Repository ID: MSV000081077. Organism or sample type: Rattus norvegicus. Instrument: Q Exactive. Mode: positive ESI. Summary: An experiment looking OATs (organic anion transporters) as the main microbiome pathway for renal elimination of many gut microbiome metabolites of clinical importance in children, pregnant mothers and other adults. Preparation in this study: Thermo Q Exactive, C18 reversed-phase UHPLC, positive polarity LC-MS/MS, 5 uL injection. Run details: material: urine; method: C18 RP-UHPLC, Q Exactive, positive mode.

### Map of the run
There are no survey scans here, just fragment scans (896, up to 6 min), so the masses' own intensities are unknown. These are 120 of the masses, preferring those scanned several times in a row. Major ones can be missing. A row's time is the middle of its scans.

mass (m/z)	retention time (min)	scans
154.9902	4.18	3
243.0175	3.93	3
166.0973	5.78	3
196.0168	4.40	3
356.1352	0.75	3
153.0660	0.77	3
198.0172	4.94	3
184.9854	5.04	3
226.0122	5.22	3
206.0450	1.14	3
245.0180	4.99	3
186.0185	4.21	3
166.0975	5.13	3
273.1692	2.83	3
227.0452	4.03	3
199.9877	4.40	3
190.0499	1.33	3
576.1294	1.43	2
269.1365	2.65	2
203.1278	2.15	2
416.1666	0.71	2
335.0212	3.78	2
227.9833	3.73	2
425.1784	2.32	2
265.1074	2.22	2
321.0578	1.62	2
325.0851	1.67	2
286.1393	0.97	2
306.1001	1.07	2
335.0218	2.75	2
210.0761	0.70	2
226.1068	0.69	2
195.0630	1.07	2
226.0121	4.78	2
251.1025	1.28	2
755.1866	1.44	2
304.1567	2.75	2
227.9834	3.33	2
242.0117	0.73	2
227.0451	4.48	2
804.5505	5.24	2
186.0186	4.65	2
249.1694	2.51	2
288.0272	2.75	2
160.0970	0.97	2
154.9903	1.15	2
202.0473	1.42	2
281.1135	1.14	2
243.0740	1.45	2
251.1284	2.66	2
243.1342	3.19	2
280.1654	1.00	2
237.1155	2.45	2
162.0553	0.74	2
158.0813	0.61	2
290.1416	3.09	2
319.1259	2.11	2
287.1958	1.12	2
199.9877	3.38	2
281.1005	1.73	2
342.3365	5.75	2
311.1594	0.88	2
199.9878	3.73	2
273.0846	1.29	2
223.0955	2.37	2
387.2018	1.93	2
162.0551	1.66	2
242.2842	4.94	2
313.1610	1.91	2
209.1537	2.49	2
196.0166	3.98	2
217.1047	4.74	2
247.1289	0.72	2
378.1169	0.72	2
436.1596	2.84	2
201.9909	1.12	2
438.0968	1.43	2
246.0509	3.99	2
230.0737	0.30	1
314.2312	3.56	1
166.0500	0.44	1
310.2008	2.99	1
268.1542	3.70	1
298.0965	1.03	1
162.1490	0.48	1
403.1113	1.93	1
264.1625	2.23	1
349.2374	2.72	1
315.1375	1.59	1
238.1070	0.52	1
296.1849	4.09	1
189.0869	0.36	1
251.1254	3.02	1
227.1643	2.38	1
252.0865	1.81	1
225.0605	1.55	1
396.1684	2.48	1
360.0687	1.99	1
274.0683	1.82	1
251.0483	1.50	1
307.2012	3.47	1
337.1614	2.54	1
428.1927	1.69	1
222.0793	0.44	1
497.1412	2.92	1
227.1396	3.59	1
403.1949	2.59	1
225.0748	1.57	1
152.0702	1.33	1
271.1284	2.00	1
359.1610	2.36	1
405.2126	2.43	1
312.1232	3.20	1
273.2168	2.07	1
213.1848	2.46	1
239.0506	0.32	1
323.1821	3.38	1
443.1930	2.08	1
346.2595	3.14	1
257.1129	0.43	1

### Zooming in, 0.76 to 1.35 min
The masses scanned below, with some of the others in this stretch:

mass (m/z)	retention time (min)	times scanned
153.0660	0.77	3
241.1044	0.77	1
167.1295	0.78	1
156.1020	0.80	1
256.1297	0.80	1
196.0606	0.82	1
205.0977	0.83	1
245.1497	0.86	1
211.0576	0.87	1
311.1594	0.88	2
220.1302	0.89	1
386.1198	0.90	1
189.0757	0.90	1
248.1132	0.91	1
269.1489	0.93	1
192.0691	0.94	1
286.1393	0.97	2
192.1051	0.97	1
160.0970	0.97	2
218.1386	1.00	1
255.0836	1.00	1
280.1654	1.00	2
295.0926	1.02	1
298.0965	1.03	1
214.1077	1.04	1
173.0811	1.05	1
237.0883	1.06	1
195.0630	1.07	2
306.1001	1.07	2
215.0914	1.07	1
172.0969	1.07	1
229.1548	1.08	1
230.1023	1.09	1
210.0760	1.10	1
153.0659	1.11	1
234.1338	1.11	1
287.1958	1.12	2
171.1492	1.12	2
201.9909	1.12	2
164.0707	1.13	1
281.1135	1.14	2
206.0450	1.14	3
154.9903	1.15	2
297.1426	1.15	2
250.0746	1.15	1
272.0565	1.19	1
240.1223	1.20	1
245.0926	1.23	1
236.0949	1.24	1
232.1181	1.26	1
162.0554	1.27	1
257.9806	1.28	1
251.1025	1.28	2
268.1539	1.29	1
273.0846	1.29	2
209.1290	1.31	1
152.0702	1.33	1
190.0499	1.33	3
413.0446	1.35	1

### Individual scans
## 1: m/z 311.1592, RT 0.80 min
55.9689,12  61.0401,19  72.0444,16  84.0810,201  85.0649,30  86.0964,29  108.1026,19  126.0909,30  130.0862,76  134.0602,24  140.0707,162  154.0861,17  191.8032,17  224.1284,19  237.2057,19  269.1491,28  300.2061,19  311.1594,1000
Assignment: Likely formula C15H22N2O5 ([M+H]+, ion C15H23N2O5+).
Peak formulas, by exact mass: 72.0444 C3H6NO+ | 84.0810 C5H10N+ | 85.0649 C5H9O+ | 86.0964 C5H12N+ | 126.0909 C7H12NO+ loss of C8H11NO4 | 130.0862 C6H12NO2+ loss of C9H11NO3 | 134.0602 C8H8NO+ loss of C7H15NO4 | 140.0707 C7H10NO2+ loss of C8H13NO3 | 154.0861 C8H12NO2+ loss of C7H11NO3 | 224.1284 C12H18NO3+ loss of C3H5NO2 | 269.1491 C13H21N2O4+ loss of C2H2O | 311.1594 precursor

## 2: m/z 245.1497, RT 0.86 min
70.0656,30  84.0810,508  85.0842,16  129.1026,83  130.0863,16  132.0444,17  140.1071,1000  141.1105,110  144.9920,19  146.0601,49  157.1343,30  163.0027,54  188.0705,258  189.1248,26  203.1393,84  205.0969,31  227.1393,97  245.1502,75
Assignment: Likely formula C11H20N2O4 ([M+H]+, ion C11H21N2O4+). Class: Carboxylic acids and derivatives.
Candidates for C11H20N2O4 [M+H]+, with the chance of each: 2-acetamido-6-(propanoylamino)hexanoic acid, CCC(=O)NCCCCC(NC(C)=O)C(=O)O (in silico), p=22% | none of these, p=78%
Peak formulas, by exact mass: 84.0810 C5H10N+ loss of C6H11NO4 | 129.1026 C6H13N2O+ loss of C5H8O3 | 140.1071 C8H14NO+ loss of C3H7NO3 | 146.0601 C9H8NO+ | 203.1393 C9H19N2O3+ loss of C2H2O | 227.1393 C11H19N2O3+ loss of H2O | 245.1502 precursor

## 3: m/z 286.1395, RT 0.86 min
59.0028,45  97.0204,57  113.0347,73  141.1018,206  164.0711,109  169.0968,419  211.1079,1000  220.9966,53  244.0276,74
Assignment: Ion formula probably C12H20N3O5+. This scan alone may not settle the call.
Peak formulas, by exact mass: 113.0347 C4H5N2O2+ loss of C8H15NO3 | 141.1018 C7H13N2O+ loss of C5H7NO4 | 164.0711 C9H10NO2+ loss of C3H10N2O3 | 169.0968 C8H13N2O2+ loss of C4H7NO3 | 211.1079 C10H15N2O3+ loss of C2H5NO2

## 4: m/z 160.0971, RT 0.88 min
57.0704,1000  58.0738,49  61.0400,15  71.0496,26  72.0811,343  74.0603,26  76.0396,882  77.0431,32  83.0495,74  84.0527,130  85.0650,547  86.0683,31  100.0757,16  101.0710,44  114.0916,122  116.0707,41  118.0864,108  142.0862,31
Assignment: Composition C7H14NO3+; not identified further. Class: Carboxylic acids and derivatives.
Peak formulas, by exact mass: 57.0704 C4H9+ loss of C3H5NO3 | 72.0811 C4H10N+ loss of C3H4O3 | 76.0396 C2H6NO2+ loss of C5H8O | 83.0495 C5H7O+ loss of C2H7NO2 | 85.0650 C5H9O+ loss of C2H5NO2 | 114.0916 C6H12NO+ loss of CH2O2 | 116.0707 C5H10NO2+ loss of C2H4O | 118.0864 C5H12NO2+ loss of C2H2O

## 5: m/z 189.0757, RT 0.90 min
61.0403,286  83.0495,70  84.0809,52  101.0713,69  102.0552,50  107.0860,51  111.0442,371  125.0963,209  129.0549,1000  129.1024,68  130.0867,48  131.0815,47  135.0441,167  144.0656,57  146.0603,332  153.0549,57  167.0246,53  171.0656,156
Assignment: Composition C8H13O5+; not identified further.
Candidates for C8H12O5 [M+H]+, with the chance of each: 2-[(2S,5R)-5-(carboxymethyl)oxolan-2-yl]acetic acid, O=C(O)CC1CCC(CC(=O)O)O1, p=41% | none of these, p=59%
Peak formulas, by exact mass: 83.0495 C5H7O+ loss of C3H6O4 | 111.0442 C6H7O2+ loss of C2H6O3 | 129.0549 C6H9O3+ loss of C2H4O2 | 135.0441 C8H7O2+ loss of 3 H2O | 153.0549 C8H9O3+ loss of 2 H2O | 171.0656 C8H11O4+ loss of H2O

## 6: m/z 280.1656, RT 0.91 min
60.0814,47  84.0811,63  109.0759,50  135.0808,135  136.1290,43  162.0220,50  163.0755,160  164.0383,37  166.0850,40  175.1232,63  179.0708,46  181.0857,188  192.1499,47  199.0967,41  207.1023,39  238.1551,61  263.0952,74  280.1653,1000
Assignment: Ion formula probably C14H22N3O3+.
Peak formulas, by exact mass: 60.0814 C3H10N+ | 84.0811 C5H10N+ loss of C9H12N2O3 | 109.0759 C6H9N2+ loss of C8H13NO3 | 135.0808 C9H11O+ loss of C5H11N3O2 | 163.0755 C10H11O2+ loss of C4H11N3O | 175.1232 C11H15N2+ loss of C3H7NO3 | 179.0708 C10H11O3+ loss of C4H11N3 | 181.0857 C10H13O3+ loss of C4H9N3 | 192.1499 C11H18N3+ loss of C3H4O3 | 207.1023 C12H15O3+ loss of C2H7N3 | 238.1551 C12H20N3O2+ loss of C2H2O | 280.1653 precursor

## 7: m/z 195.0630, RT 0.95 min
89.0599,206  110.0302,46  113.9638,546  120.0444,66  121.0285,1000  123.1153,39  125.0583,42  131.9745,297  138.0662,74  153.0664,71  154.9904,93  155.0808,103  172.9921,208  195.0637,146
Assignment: Likely formula C8H12O4 ([M+Na]+, ion C8H12NaO4+).
Candidates for C8H12O4 [M+Na]+, with the chance of each: Ethyl 2,4-dioxohexanoate, CCOC(=O)C(=O)CC(=O)CC, p=11% | none of these, p=89%
Peak formulas, by exact mass: 89.0599 C4H9O2+ loss of C4H3NaO2 | 121.0285 C7H5O2+ | 195.0637 precursor

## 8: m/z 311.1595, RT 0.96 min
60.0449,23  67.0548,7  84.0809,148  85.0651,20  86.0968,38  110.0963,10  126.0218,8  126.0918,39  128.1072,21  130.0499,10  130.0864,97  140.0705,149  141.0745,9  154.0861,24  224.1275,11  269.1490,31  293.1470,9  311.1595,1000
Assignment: Likely formula C15H22N2O5 ([M+H]+, ion C15H23N2O5+). Class: Carboxylic acids and derivatives.
Candidates for C15H22N2O5 [M+H]+, with the chance of each: COc1cn(CCCCC(NC(C)=O)C(=O)O)c(C)cc1=O (in silico), p=7% | CCc1c(O)c(=O)ccn1CCCCC(NC(C)=O)C(=O)O (in silico), p=3% | none of these, p=90%
Peak formulas, by exact mass: 60.0449 C2H6NO+ | 67.0548 C5H7+ | 84.0809 C5H10N+ | 85.0651 C5H9O+ | 86.0968 C5H12N+ | 110.0963 C7H12N+ | 126.0918 C7H12NO+ loss of C8H11NO4 | 128.1072 C7H14NO+ loss of C8H9NO4 | 130.0499 C5H8NO3+ loss of C10H15NO2 | 130.0864 C6H12NO2+ loss of C9H11NO3 | 140.0705 C7H10NO2+ loss of C8H13NO3 | 154.0861 C8H12NO2+ loss of C7H11NO3 | 224.1275 C12H18NO3+ loss of C3H5NO2 | 269.1490 C13H21N2O4+ loss of C2H2O | 311.1595 precursor

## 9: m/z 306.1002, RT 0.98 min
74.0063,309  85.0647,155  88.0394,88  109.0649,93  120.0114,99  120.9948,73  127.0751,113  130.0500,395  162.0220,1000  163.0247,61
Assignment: Ion formula probably C12H20NO6S+.
Peak formulas, by exact mass: 74.0063 C2H4NS+ | 85.0647 C5H9O+ | 88.0394 C3H6NO2+ | 109.0649 C7H9O+ loss of C5H11NO5S | 120.0114 C3H6NO2S+ loss of C9H14O4 | 120.9948 C3H5O3S+ loss of C9H15NO3 | 127.0751 C7H11O2+ loss of C5H9NO4S | 130.0500 C5H8NO3+ loss of C7H12O3S | 162.0220 C5H8NO3S+ loss of C7H12O3

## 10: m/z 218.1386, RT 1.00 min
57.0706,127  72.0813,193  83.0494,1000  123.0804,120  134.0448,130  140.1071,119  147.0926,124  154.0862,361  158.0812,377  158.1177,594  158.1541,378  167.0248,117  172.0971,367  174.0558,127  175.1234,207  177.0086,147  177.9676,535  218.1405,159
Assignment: Composition C10H20NO4+; not identified further.
Peak formulas, by exact mass: 57.0706 C4H9+ loss of C6H11NO4 | 72.0813 C4H10N+ loss of C6H10O4 | 83.0494 C5H7O+ loss of C5H13NO3 | 123.0804 C8H11O+ | 134.0448 C4H8NO4+ loss of C6H12 | 140.1071 C8H14NO+ loss of C2H6O3 | 154.0862 C8H12NO2+ | 158.0812 C7H12NO3+ loss of C3H8O | 158.1177 C8H16NO2+ loss of C2H4O2 | 172.0971 C8H14NO3+ loss of C2H6O | 218.1405 precursor

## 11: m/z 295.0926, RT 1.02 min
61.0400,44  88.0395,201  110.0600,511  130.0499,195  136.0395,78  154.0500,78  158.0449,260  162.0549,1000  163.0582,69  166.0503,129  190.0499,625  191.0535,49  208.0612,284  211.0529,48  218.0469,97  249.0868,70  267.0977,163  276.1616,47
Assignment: Likely formula C13H14N2O6 ([M+H]+, ion C13H15N2O6+).
Peak formulas, by exact mass: 88.0395 C3H6NO2+ | 110.0600 C6H8NO+ loss of C7H7NO5 | 130.0499 C5H8NO3+ loss of C8H7NO3 | 136.0395 C7H6NO2+ loss of C6H9NO4 | 154.0500 C7H8NO3+ loss of C6H7NO3 | 158.0449 C6H8NO4+ loss of C7H7NO2 | 162.0549 C9H8NO2+ loss of C4H7NO4 | 166.0503 C8H8NO3+ loss of C5H7NO3 | 190.0499 C10H8NO3+ loss of C3H7NO3 | 208.0612 C10H10NO4+ loss of C3H5NO2 | 249.0868 C12H13N2O4+ loss of CH2O2 | 267.0977 C12H15N2O5+ loss of CO

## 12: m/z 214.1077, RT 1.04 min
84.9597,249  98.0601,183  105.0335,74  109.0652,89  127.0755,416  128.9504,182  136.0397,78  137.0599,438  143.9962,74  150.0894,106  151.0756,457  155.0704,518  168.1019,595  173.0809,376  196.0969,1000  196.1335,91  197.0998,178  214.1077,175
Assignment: Composition C10H16NO4+; not identified further.
Peak formulas, by exact mass: 98.0601 C5H8NO+ loss of C5H8O3 | 105.0335 C7H5O+ | 109.0652 C7H9O+ loss of C3H7NO3 | 127.0755 C7H11O2+ loss of C3H5NO2 | 136.0397 C7H6NO2+ | 137.0599 C8H9O2+ loss of C2H7NO2 | 151.0756 C9H11O2+ loss of CH5NO2 | 155.0704 C8H11O3+ loss of C2H5NO | 168.1019 C9H14NO2+ loss of CH2O2 | 173.0809 C8H13O4+ loss of C2H3N | 196.0969 C10H14NO3+ loss of H2O | 214.1077 precursor

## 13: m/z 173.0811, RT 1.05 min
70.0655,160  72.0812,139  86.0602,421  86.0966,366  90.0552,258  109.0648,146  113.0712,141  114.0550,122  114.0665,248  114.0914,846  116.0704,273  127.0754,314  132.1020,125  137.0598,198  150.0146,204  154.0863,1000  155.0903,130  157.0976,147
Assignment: Comes out with scan 7, and together they fit one molecule, C8H12O4, as [M+Na]+ there and [M+H]+ here. Going by this scan only: Neutral losses: 2 H2O to 137.0598, CH2O2 to 127.0754, CH2O2 + H2O to 109.0648. Small ions: 127.0754 C7H11O2+, 116.0704 C5H10NO2+, 114.0550 C5H8NO2+, 113.0712 C5H9N2O+, 109.0648 C7H9O+, 70.0655 C4H8N+. Commonly read as 70.0655 (proline immonium), though other structures fit. No confident formula. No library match.

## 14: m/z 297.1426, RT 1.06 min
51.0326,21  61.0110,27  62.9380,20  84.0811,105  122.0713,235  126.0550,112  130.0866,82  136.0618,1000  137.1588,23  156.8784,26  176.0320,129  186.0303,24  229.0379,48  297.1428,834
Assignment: Ion formula probably C12H22N2NaO5+. This ion alone may not settle the call.

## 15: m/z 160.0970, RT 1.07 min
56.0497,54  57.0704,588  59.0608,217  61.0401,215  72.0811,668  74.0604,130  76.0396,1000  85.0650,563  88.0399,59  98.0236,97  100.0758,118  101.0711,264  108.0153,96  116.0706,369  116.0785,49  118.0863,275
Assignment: Likely formula C7H13NO3 ([M+H]+, ion C7H14NO3+). Class: Carboxylic acids and derivatives.
Candidates for C7H13NO3 [M+H]+, with the chance of each: Gly-C5:0, CCCCC(=O)NCC(=O)O, p=19% | Isovalerylglycine, CC(C)CC(=O)NCC(=O)O, p=8% | none of these, p=73%
Peak formulas, by exact mass: 56.0497 C3H6N+ loss of C4H8O3 | 57.0704 C4H9+ loss of C3H5NO3 | 72.0811 C4H10N+ loss of C3H4O3 | 74.0604 C3H8NO+ loss of C4H6O2 | 76.0396 C2H6NO2+ loss of C5H8O | 85.0650 C5H9O+ loss of C2H5NO2 | 88.0399 C3H6NO2+ loss of C4H8O | 98.0236 C4H4NO2+ | 100.0758 C5H10NO+ loss of C2H4O2 | 116.0706 C5H10NO2+ loss of C2H4O | 118.0863 C5H12NO2+ loss of C2H2O

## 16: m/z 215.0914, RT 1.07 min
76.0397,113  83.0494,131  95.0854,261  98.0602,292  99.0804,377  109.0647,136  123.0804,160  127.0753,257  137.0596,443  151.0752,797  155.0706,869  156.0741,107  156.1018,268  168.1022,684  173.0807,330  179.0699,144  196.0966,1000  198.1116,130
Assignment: Likely formula C10H14O5 ([M+H]+, ion C10H15O5+).
Peak formulas, by exact mass: 83.0494 C5H7O+ loss of C5H8O4 | 95.0854 C7H11+ loss of C3H4O5 | 99.0804 C6H11O+ loss of C4H4O4 | 109.0647 C7H9O+ loss of C3H6O4 | 123.0804 C8H11O+ loss of C2H4O4 | 127.0753 C7H11O2+ loss of C3H4O3 | 137.0596 C8H9O2+ loss of C2H6O3 | 151.0752 C9H11O2+ loss of CH2O2 + H2O | 155.0706 C8H11O3+ loss of C2H4O2 | 173.0807 C8H13O4+ loss of C2H2O | 179.0699 C10H11O3+ loss of 2 H2O

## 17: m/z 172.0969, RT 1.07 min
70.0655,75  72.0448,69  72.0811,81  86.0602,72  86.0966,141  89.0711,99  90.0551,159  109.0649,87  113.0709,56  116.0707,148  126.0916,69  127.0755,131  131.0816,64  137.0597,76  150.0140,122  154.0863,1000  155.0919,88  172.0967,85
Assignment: Likely formula C8H13NO3 ([M+H]+, ion C8H14NO3+).
Peak formulas, by exact mass: 70.0655 C4H8N+ loss of C4H6O3 | 72.0448 C3H6NO+ loss of C5H8O2 | 72.0811 C4H10N+ loss of C4H4O3 | 86.0602 C4H8NO+ loss of C4H6O2 | 86.0966 C5H12N+ loss of C3H2O3 | 90.0551 C3H8NO2+ loss of C5H6O | 109.0649 C7H9O+ loss of CH5NO2 | 116.0707 C5H10NO2+ loss of C3H4O | 126.0916 C7H12NO+ loss of CH2O2 | 127.0755 C7H11O2+ loss of CH3NO | 137.0597 C8H9O2+ loss of H2O + NH3 | 154.0863 C8H12NO2+ loss of H2O | 172.0967 precursor

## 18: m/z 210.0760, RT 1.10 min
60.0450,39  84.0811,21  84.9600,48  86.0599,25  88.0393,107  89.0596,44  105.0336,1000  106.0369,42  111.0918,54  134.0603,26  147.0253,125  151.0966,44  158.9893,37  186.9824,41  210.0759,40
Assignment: Likely formula C10H11NO4 ([M+H]+, ion C10H12NO4+).
Peak formulas, by exact mass: 88.0393 C3H6NO2+ loss of C7H6O2 | 89.0596 C4H9O2+ loss of C6H3NO2 | 105.0336 C7H5O+ loss of C3H7NO3 | 210.0759 precursor

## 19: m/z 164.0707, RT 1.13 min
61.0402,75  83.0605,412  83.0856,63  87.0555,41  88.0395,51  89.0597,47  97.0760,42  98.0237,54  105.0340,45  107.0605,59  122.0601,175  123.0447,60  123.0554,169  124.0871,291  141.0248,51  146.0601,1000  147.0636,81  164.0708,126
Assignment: Composition C9H10NO2+; not identified further.
Candidates for C9H9NO2 [M+H]+, with the chance of each: 3-hydroxy-3-methyloxindole, CC1(O)C(=O)Nc2ccccc21, p=10% | none of these, p=90%
Peak formulas, by exact mass: 88.0395 C3H6NO2+ loss of C6H4 | 98.0237 C4H4NO2+ loss of C5H6 | 105.0340 C7H5O+ loss of C2H5NO | 122.0601 C7H8NO+ loss of C2H2O | 123.0447 C7H7O2+ loss of C2H3N | 146.0601 C9H8NO+ loss of H2O | 164.0708 precursor

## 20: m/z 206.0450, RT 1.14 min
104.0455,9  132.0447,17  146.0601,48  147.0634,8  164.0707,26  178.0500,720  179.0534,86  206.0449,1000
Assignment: Likely xanthurenic acid, O=C(O)c1cc(O)c2cccc(O)c2n1 (C10H7NO4, [M+H]+).
Candidates for C10H7NO4 [M+H]+, with the chance of each: xanthurenic acid, O=C(O)c1cc(O)c2cccc(O)c2n1, p=73% | none of these, p=27%
Peak formulas, by exact mass: 178.0500 C9H8NO3+ loss of CO | 206.0449 precursor

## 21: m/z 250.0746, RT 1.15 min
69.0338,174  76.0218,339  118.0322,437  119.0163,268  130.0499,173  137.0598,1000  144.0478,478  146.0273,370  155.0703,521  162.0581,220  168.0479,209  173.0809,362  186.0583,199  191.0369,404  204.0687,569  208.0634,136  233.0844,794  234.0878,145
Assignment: Likely formula C9H15NO5S ([M+H]+, ion C9H16NO5S+). Class: Carboxylic acids and derivatives.
Candidates for C9H15NO5S [M+H]+, with the chance of each: CC(=O)NC(CSCC(C)C(=O)O)C(=O)O, p=15% | 3-[(2R)-2-acetamido-2-carboxyethyl]sulfanylbutanoic acid, CC(=O)NC(CSC(C)CC(=O)O)C(=O)O, p=10% | none of these, p=75%
Peak formulas, by exact mass: 69.0338 C4H5O+ loss of C5H11NO4S | 76.0218 C2H6NS+ loss of C7H10O5 | 118.0322 C4H8NOS+ loss of C5H8O4 | 119.0163 C4H7O2S+ loss of C5H9NO3 | 130.0499 C5H8NO3+ loss of C4H8O2S | 137.0598 C8H9O2+ | 144.0478 C6H10NOS+ loss of C3H6O4 | 146.0273 C5H8NO2S+ loss of C4H8O3 | 155.0703 C8H11O3+ loss of CH5NO2S | 162.0581 C6H12NO2S+ loss of C3H4O3 | 168.0479 C8H10NOS+ | 173.0809 C8H13O4+ loss of CH3NOS | 186.0583 C8H12NO2S+ loss of CH2O2 + H2O | 191.0369 C7H11O4S+ loss of C2H5NO | 204.0687 C8H14NO3S+ loss of CH2O2 | 208.0634 C7H14NO4S+ loss of C2H2O

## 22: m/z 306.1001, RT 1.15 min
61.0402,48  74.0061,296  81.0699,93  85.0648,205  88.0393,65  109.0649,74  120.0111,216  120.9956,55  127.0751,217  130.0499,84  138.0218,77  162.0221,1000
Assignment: Ion formula probably C12H20NO6S+.
Peak formulas, by exact mass: 74.0061 C2H4NS+ | 81.0699 C6H9+ | 85.0648 C5H9O+ | 88.0393 C3H6NO2+ | 109.0649 C7H9O+ loss of C5H11NO5S | 120.0111 C3H6NO2S+ loss of C9H14O4 | 120.9956 C3H5O3S+ loss of C9H15NO3 | 127.0751 C7H11O2+ loss of C5H9NO4S | 130.0499 C5H8NO3+ loss of C7H12O3S | 138.0218 C3H8NO3S+ loss of C9H12O3 | 162.0221 C5H8NO3S+ loss of C7H12O3

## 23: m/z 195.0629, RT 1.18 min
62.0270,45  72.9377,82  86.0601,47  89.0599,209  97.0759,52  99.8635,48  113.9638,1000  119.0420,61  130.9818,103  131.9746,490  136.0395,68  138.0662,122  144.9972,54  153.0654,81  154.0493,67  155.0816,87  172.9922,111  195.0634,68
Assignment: Small ions: 138.0662 C6H8N3O+, 89.0599 C4H9O2+. Commonly read as 89.0599 (polyethylene glycol unit), though other structures fit. No confident formula. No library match.

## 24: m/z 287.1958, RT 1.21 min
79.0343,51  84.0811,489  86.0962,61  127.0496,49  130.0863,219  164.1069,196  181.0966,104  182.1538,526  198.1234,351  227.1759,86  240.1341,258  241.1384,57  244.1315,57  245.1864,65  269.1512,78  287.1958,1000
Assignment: Ion formula probably C14H27N2O4+.
Peak formulas, by exact mass: 84.0811 C5H10N+ | 86.0962 C5H12N+ | 127.0496 C5H7N2O2+ loss of C9H20O2 | 130.0863 C6H12NO2+ loss of C8H15NO2 | 182.1538 C11H20NO+ loss of C3H7NO3 | 227.1759 C12H23N2O2+ loss of C2H4O2 | 245.1864 C12H25N2O3+ loss of C2H2O | 287.1958 precursor

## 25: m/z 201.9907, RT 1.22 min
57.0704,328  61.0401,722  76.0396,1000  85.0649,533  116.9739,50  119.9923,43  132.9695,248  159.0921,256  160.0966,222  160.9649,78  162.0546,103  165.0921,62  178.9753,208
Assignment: No confident formula. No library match.

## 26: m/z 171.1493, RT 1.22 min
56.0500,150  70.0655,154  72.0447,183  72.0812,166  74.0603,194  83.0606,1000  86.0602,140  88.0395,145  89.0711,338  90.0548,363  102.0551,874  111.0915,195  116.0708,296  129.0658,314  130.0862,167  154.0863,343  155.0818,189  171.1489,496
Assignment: Ion formula probably C9H19N2O+. This scan alone may not settle the call.

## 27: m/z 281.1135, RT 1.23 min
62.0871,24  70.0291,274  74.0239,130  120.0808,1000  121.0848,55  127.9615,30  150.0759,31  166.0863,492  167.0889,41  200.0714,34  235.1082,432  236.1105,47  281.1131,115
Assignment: Tentatively beta-aspartyl-phenylalanine, NC(CC(=O)NC(Cc1ccccc1)C(=O)O)C(=O)O (C13H16N2O5, [M+H]+).
Candidates for C13H16N2O5 [M+H]+, with the chance of each: beta-aspartyl-phenylalanine, NC(CC(=O)NC(Cc1ccccc1)C(=O)O)C(=O)O, p=62% | Asp-Phe, NC(CC(=O)O)C(=O)NC(Cc1ccccc1)C(=O)O, p=5% | none of these, p=33%
Peak formulas, by exact mass: 70.0291 C3H4NO+ | 74.0239 C2H4NO2+ | 120.0808 C8H10N+ loss of C5H7NO5 | 166.0863 C9H12NO2+ loss of C4H5NO3 | 235.1082 C12H15N2O3+ loss of CH2O2 | 281.1131 precursor

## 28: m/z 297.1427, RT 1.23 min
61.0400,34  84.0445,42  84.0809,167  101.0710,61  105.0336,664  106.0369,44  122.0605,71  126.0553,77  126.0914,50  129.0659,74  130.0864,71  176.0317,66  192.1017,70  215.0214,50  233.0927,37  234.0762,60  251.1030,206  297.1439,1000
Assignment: Ion formula probably C14H21N2O5+.
Peak formulas, by exact mass: 84.0445 C4H6NO+ | 84.0809 C5H10N+ | 101.0710 C4H9N2O+ loss of C10H12O4 | 105.0336 C7H5O+ loss of C7H16N2O4 | 122.0605 C7H8NO+ loss of C7H13NO4 | 126.0553 C6H8NO2+ loss of C8H13NO3 | 126.0914 C7H12NO+ loss of C7H9NO4 | 129.0659 C5H9N2O2+ loss of C9H12O3 | 130.0864 C6H12NO2+ loss of C8H9NO3 | 192.1017 C11H14NO2+ loss of C3H7NO3 | 233.0927 C12H13N2O3+ | 234.0762 C12H12NO4+ | 251.1030 C12H15N2O4+ loss of C2H6O | 297.1439 precursor

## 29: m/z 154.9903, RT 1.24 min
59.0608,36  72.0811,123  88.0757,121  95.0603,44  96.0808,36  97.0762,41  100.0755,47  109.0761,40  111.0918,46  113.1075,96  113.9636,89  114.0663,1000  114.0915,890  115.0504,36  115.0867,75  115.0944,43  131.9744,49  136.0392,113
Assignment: Likely iron adduct ion: FeC4H7N2O+. This scan alone may not settle the call.

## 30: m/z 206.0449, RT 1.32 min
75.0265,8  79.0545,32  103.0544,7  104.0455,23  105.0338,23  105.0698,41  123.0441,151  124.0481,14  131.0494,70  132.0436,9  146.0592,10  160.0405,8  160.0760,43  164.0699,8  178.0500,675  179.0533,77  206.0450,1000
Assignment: Likely formula C10H7NO4 ([M+H]+, ion C10H8NO4+).
Candidates for C10H7NO4 [M+H]+, with the chance of each: xanthurenic acid, O=C(O)c1cc(O)c2cccc(O)c2n1, p=34% | 6-hydroxykynurenic acid, O=C(O)c1cc(=O)c2cc(O)ccc2[nH]1, p=5% | (8-hydroxy-4-oxo-1H-quinolin-2-yl) formate, O=COc1cc(=O)c2cccc(O)c2[nH]1, p=4% | none of these, p=57%
Peak formulas, by exact mass: 123.0441 C7H7O2+ loss of C3HNO2 | 131.0494 C9H7O+ loss of CHNO3 | 178.0500 C9H8NO3+ loss of CO | 206.0450 precursor

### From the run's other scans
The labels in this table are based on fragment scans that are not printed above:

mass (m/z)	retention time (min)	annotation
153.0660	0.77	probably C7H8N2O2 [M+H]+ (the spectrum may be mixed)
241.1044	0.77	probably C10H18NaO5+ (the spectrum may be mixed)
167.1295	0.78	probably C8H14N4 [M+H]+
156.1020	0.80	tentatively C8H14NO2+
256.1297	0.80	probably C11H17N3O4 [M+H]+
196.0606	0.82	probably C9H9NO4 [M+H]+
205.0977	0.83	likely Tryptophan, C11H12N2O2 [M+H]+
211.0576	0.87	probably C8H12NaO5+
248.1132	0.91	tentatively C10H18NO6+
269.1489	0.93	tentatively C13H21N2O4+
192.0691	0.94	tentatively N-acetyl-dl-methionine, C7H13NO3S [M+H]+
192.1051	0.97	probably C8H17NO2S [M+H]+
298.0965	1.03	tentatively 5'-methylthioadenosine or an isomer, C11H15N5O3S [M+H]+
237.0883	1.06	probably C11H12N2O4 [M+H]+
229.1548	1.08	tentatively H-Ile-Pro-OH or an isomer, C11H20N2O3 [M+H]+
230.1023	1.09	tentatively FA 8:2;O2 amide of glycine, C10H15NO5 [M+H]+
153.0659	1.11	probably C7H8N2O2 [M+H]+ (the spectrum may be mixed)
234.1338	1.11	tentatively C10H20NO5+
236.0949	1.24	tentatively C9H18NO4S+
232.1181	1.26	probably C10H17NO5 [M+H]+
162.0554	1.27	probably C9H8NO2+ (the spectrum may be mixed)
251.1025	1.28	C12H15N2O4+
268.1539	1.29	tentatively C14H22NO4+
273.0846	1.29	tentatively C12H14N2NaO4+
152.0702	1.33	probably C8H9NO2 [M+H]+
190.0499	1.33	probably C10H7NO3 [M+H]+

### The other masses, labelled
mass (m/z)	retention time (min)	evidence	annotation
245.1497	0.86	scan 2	probably C11H20N2O4 [M+H]+
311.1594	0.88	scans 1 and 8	probably C15H22N2O5 [M+H]+
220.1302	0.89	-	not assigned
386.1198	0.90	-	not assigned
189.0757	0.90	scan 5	C8H13O5+
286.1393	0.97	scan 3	tentatively C12H20N3O5+
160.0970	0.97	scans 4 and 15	probably C7H13NO3 [M+H]+
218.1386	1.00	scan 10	C10H20NO4+
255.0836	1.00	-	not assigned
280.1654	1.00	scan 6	tentatively C14H22N3O3+
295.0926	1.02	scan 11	probably C13H14N2O6 [M+H]+
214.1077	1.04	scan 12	C10H16NO4+
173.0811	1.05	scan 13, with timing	probably [M+H]+ of the molecule that gives 195.0630 (C8H12O4)
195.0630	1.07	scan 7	probably C8H12O4 [M+Na]+
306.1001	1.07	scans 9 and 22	tentatively C12H20NO6S+
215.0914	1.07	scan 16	probably C10H14O5 [M+H]+
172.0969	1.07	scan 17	probably C8H13NO3 [M+H]+
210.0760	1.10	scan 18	probably C10H11NO4 [M+H]+
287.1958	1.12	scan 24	tentatively C14H27N2O4+
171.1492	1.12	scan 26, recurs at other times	tentatively C9H19N2O+ (perhaps background, or a peak's tail)
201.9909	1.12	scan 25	not assigned
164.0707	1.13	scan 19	C9H10NO2+
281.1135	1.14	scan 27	tentatively beta-aspartyl-phenylalanine, C13H16N2O5 [M+H]+
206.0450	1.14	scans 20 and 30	likely xanthurenic acid, C10H7NO4 [M+H]+
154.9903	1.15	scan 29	probably an iron adduct ion
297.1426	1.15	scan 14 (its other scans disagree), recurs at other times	tentatively C12H22N2NaO5+ (perhaps background, or a peak's tail)
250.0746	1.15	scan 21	probably C9H15NO5S [M+H]+
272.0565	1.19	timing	probably [M+Na]+ of the molecule that gives 250.0746 (C9H15NO5S)
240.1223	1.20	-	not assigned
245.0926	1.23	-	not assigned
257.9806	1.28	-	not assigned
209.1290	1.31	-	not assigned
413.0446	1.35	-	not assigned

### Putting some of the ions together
- At 1.07 min, 2 masses probably come from one molecule, C8H12O4: 195.0630 [M+Na]+ and 173.0811 [M+H]+.
- At 1.15 min, 2 masses probably come from one molecule, C9H15NO5S: 250.0746 [M+H]+ and 272.0565 [M+Na]+.